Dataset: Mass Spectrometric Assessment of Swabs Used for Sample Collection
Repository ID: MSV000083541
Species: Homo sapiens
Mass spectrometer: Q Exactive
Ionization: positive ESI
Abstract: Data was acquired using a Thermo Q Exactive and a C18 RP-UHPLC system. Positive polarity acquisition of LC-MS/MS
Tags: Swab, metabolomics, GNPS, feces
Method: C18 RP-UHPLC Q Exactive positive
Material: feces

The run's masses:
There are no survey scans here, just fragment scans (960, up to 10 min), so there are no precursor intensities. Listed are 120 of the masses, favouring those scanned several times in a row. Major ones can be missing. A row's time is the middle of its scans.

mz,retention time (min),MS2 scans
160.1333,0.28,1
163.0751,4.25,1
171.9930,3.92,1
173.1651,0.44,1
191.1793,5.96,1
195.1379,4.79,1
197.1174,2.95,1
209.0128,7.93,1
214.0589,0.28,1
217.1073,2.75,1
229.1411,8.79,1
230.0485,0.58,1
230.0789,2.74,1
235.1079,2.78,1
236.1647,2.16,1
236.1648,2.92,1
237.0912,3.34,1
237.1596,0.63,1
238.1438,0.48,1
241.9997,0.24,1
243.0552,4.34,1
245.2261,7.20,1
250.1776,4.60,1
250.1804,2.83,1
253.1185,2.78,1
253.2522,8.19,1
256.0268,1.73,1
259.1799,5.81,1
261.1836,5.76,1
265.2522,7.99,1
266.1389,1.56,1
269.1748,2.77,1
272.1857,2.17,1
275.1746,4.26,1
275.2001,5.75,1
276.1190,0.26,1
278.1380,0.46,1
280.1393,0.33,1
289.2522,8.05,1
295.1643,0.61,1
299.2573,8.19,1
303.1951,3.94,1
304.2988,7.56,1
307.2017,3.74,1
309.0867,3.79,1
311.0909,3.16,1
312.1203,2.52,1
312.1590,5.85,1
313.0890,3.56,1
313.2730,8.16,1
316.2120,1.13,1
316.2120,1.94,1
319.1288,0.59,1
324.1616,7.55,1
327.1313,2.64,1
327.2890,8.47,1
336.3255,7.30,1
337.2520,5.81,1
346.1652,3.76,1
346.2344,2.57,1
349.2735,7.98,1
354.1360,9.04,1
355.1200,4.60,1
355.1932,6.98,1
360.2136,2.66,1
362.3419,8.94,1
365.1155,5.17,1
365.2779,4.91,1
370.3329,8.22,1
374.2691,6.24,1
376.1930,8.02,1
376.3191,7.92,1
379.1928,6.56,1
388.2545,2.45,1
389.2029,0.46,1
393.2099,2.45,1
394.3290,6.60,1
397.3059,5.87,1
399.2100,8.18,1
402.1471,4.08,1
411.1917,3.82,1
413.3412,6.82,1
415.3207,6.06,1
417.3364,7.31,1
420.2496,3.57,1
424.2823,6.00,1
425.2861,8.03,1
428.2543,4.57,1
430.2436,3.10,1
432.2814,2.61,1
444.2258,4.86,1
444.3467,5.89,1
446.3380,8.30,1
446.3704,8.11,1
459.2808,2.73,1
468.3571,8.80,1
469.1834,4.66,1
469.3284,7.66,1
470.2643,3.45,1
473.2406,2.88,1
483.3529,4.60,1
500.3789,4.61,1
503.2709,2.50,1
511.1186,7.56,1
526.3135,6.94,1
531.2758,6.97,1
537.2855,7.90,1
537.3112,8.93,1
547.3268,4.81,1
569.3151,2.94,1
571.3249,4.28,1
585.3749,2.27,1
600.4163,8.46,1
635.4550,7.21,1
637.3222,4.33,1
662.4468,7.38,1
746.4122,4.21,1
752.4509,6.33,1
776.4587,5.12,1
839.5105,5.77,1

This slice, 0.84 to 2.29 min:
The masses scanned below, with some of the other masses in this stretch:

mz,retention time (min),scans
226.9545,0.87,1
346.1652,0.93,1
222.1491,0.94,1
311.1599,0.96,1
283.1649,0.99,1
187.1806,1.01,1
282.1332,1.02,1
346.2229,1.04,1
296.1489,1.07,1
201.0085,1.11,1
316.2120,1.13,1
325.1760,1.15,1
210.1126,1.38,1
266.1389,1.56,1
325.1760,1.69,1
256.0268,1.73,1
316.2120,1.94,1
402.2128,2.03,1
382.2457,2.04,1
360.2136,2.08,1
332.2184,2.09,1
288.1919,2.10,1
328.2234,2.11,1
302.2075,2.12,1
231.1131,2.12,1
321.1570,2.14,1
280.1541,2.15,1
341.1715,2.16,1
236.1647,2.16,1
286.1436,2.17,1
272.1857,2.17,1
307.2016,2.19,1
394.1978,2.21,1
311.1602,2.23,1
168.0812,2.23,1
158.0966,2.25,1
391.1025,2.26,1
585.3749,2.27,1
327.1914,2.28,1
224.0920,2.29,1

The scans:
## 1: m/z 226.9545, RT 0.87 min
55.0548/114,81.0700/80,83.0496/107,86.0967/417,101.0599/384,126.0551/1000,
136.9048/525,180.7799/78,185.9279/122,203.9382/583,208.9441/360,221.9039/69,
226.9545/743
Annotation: Likely salt cluster ion. This scan alone may not settle the call. (p = 0.78)

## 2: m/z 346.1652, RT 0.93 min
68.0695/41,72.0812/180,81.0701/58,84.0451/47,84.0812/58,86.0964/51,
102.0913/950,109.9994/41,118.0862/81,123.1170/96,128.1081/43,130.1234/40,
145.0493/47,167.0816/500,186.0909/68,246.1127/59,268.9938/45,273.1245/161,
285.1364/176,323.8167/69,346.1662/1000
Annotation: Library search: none. No formula scored well. By mass alone: 123.1170 C9H15+, 118.0862 C5H12NO2+, 86.0964 C5H12N+, 84.0812 C5H10N+, 81.0701 C6H9+, 72.0812 C4H10N+.

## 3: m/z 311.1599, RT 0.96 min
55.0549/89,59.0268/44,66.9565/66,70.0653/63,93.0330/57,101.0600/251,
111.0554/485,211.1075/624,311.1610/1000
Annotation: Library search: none. Candidate ion formulas, none certain: C15H23N2O5+, score 0.76. The first would be C15H22N2O5 as [M+H]+. If C15H23N2O5+: peaks explained: 211.1075 C10H15N2O3+, 111.0554 C5H7N2O+, 101.0600 C5H9O2+, 93.0330 C6H5O+, 70.0653 C4H8N+, 55.0549 C4H7+.

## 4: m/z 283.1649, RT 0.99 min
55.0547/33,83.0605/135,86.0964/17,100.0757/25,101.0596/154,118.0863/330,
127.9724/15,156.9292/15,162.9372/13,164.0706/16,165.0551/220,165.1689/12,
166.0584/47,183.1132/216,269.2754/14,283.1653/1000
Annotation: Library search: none. Candidate ion formulas, none certain: C14H23N2O4+, score 0.81. The first would be C14H22N2O4 as [M+H]+. If C14H23N2O4+: fragment formulas: 183.1132 C9H15N2O2+, 165.0551 C9H9O3+, 164.0706 C9H10NO2+, 118.0863 C5H12NO2+, 101.0596 C5H9O2+, 100.0757 C5H10NO+, 86.0964 C5H12N+, 83.0605 C4H7N2+, 55.0547 C4H7+.

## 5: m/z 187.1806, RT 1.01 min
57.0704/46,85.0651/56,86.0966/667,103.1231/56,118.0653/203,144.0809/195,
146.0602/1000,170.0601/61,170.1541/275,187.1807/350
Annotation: C10H23N2O+; most likely C10H22N2O as [M+H]+. No structure assigned. Much of the strong signal is not assigned to this ion.

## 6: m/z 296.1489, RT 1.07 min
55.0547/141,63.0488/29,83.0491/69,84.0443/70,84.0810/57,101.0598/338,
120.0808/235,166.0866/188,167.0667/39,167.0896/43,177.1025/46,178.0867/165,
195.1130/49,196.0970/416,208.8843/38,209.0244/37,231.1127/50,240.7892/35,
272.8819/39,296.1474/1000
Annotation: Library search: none. Candidate ion formulas, none certain: C15H22NO5+, score 0.67. If C15H22NO5+: fragment formulas: 196.0970 C10H14NO3+, 178.0867 C10H12NO2+, 166.0866 C9H12NO2+, 120.0808 C8H10N+, 101.0598 C5H9O2+, 84.0810 C5H10N+, 84.0443 C4H6NO+, 83.0491 C5H7O+, 55.0547 C4H7+.

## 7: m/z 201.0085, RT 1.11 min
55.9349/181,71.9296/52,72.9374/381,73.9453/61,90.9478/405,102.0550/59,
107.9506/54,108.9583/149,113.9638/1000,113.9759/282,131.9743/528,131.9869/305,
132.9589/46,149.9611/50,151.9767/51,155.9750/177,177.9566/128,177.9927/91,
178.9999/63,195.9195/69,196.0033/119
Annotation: Likely inorganic or metal-containing ion. (p = 0.80)

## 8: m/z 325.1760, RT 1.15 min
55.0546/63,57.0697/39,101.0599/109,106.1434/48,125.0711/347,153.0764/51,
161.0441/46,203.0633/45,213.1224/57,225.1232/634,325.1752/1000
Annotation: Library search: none. Candidate ion formulas, none certain: C16H25N2O5+, score 0.73. The first would be C16H24N2O5 as [M+H]+. If C16H25N2O5+: fragments: 225.1232 C11H17N2O3+, 213.1224 C10H17N2O3+, 161.0441 C6H9O5+, 153.0764 C5H13O5+, 125.0711 C6H9N2O+, 101.0599 C5H9O2+, 57.0697 C4H9+, 55.0546 C4H7+.

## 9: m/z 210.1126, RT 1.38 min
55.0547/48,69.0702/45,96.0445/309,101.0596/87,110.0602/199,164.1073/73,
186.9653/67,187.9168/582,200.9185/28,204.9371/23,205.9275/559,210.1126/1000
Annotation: The ion is C11H16NO3+. This scan alone may not settle the call.

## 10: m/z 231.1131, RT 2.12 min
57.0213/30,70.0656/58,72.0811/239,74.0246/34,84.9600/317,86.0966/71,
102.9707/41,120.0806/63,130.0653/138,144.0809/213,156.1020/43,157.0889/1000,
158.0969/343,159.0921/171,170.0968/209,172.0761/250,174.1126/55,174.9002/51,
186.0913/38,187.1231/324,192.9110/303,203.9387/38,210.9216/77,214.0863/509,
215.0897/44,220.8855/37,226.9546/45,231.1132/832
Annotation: [M+H]+ of C13H14N2O2, probably Tetrahydroharman-3-carboxylic acid, CC1NC(C(=O)O)Cc2c1[nH]c1ccccc21. (p = 0.79).
Peak formulas, by exact mass:
- 231.1132: C13H15N2O2+ (precursor)
- 214.0863: C13H12NO2+ loss of NH3
- 187.1231: C12H15N2+ loss of CO2
- 172.0761: C11H10NO+ loss of C2H5NO
- 170.0968: C12H12N+ loss of CH3NO2
- 158.0969: C11H12N+ loss of C2H3NO2
- 157.0889: C11H11N+•
- 144.0809: C10H10N+ loss of C3H5NO2
- 130.0653: C9H8N+ indolylmethyl (quinolinium)
- 120.0806: C8H10N+ loss of C5H5NO2
- 72.0811: C4H10N+ loss of C9H5NO2
- 70.0656: C4H8N+ loss of C9H7NO2
Chance of each structure for C13H14N2O2 [M+H]+:
- Tetrahydroharman-3-carboxylic acid, CC1NC(C(=O)O)Cc2c1[nH]c1ccccc21: 0.79
- CC1c2c([nH]c3ccccc23)CNC1C(=O)O: 0.04
- not listed: 0.17

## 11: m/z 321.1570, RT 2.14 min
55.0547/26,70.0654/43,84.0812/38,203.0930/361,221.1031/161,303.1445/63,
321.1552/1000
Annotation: C15H21N4O4+; most likely C15H20N4O4 as [M+H]+. No structure assigned. (p = 0.74).
Peak formulas, by exact mass:
- 321.1552: C15H21N4O4+ (precursor)
- 303.1445: C15H19N4O3+ loss of H2O
- 221.1031: C10H13N4O2+ loss of C5H8O2
- 203.0930: C10H11N4O+ loss of C5H10O3
- 84.0812: C5H10N+
- 70.0654: C4H8N+
- 55.0547: C4H7+

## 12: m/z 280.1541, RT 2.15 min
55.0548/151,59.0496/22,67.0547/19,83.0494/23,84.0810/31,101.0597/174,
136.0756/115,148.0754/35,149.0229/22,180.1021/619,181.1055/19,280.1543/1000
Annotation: Ion formula probably C15H22NO4+. (p = 0.74).
Peak formulas, by exact mass:
- 280.1543: C15H22NO4+ (precursor)
- 180.1021: C10H14NO2+ loss of C5H8O2
- 148.0754: C9H10NO+ loss of C6H12O3
- 136.0756: C8H10NO+ loss of C7H12O3
- 101.0597: C5H9O2+ loss of C10H13NO2
- 84.0810: C5H10N+ loss of C10H12O4
- 55.0548: C4H7+

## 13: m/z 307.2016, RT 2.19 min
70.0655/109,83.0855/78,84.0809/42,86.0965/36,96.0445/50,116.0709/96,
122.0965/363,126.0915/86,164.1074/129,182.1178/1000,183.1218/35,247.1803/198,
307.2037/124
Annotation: Ion formula probably C17H27N2O3+. (p = 0.51).
Peak formulas, by exact mass:
- 307.2037: C17H27N2O3+ (precursor)
- 247.1803: C15H23N2O+ loss of C2H4O2
- 182.1178: C10H16NO2+ loss of C7H11NO
- 164.1074: C10H14NO+ loss of C7H13NO2
- 126.0915: C7H12NO+ loss of C10H15NO2
- 122.0965: C8H12N+ loss of C9H15NO3
- 116.0709: C5H10NO2+ loss of C12H17NO
- 96.0445: C5H6NO+
- 84.0809: C5H10N+
- 83.0855: C6H11+
- 70.0655: C4H8N+

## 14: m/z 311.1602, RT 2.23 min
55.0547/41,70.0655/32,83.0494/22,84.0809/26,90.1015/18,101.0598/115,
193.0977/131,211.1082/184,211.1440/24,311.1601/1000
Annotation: Ion formula probably C15H23N2O5+. (p = 0.68).
Peak formulas, by exact mass:
- 311.1601: C15H23N2O5+ (precursor)
- 211.1440: C11H19N2O2+ loss of C4H4O3
- 211.1082: C10H15N2O3+ loss of C5H8O2
- 193.0977: C10H13N2O2+ loss of C5H10O3
- 101.0598: C5H9O2+
- 84.0809: C5H10N+
- 83.0494: C5H7O+
- 70.0655: C4H8N+
- 55.0547: C4H7+
Chance of each structure for C15H22N2O5 [M+H]+:
- 5-[[3-(4-carboxybutoxy)-2-pyridinyl]amino]pentanoic acid, O=C(O)CCCCNc1ncccc1OCCCCC(=O)O: 0.31
- O=C(O)CCCCN(CCCCC(=O)O)c1ncccc1O (in silico): 0.03
- not listed: 0.66

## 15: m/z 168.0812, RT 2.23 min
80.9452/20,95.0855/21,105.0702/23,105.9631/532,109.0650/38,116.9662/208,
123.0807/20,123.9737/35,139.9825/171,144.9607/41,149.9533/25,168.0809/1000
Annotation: The ion is C12H10N+. May be an in-source fragment.

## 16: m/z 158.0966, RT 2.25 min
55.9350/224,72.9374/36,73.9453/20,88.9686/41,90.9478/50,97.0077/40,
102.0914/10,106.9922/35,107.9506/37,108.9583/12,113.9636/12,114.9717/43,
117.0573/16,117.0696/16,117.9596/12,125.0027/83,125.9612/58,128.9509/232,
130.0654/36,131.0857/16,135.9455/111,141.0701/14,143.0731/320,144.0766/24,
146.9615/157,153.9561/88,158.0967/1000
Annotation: The ion is C11H12N+. May be an in-source fragment.

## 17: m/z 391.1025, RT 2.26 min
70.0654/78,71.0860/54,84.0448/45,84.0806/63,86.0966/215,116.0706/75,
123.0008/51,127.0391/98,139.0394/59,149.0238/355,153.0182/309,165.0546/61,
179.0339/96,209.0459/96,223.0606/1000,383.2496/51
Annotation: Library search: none. No formula scored well. By mass alone: 139.0394 C7H7O3+, 116.0706 C5H10NO2+, 86.0966 C5H12N+, 84.0806 C5H10N+, 71.0860 C5H11+, 70.0654 C4H8N+.

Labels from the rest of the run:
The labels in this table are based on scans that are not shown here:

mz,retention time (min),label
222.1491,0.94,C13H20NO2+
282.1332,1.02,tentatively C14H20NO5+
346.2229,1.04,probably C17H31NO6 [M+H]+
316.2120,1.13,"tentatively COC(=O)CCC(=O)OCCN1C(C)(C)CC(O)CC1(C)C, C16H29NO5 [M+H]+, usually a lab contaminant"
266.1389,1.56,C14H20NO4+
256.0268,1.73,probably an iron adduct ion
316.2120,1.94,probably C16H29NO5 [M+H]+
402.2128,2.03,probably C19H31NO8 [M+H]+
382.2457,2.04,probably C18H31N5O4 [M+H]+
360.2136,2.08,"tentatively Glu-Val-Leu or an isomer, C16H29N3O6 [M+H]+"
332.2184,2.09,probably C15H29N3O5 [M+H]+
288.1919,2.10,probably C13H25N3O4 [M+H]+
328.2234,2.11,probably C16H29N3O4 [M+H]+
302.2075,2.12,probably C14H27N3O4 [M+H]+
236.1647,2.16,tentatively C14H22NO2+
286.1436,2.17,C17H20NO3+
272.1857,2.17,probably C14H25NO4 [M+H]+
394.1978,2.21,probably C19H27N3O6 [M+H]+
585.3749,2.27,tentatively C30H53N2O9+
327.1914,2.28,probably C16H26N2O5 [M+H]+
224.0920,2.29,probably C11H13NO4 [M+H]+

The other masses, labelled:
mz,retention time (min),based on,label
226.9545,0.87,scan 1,probably a salt cluster ion
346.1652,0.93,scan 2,unassigned
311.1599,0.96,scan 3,unassigned
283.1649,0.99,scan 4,unassigned
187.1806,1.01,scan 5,probably C10H22N2O [M+H]+ (the spectrum may be mixed)
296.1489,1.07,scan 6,unassigned
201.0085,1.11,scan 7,probably an inorganic or metal-containing ion
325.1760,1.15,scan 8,unassigned
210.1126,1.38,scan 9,probably C11H16NO3+
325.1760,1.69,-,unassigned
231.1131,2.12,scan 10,"likely Tetrahydroharman-3-carboxylic acid, C13H14N2O2 [M+H]+"
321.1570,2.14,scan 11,probably C15H20N4O4 [M+H]+
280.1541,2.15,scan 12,tentatively C15H22NO4+
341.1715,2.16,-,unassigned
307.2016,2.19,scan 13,tentatively C17H27N2O3+
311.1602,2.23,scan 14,tentatively C15H23N2O5+
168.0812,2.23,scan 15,probably C12H10N+
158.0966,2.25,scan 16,probably C11H12N+
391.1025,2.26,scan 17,unassigned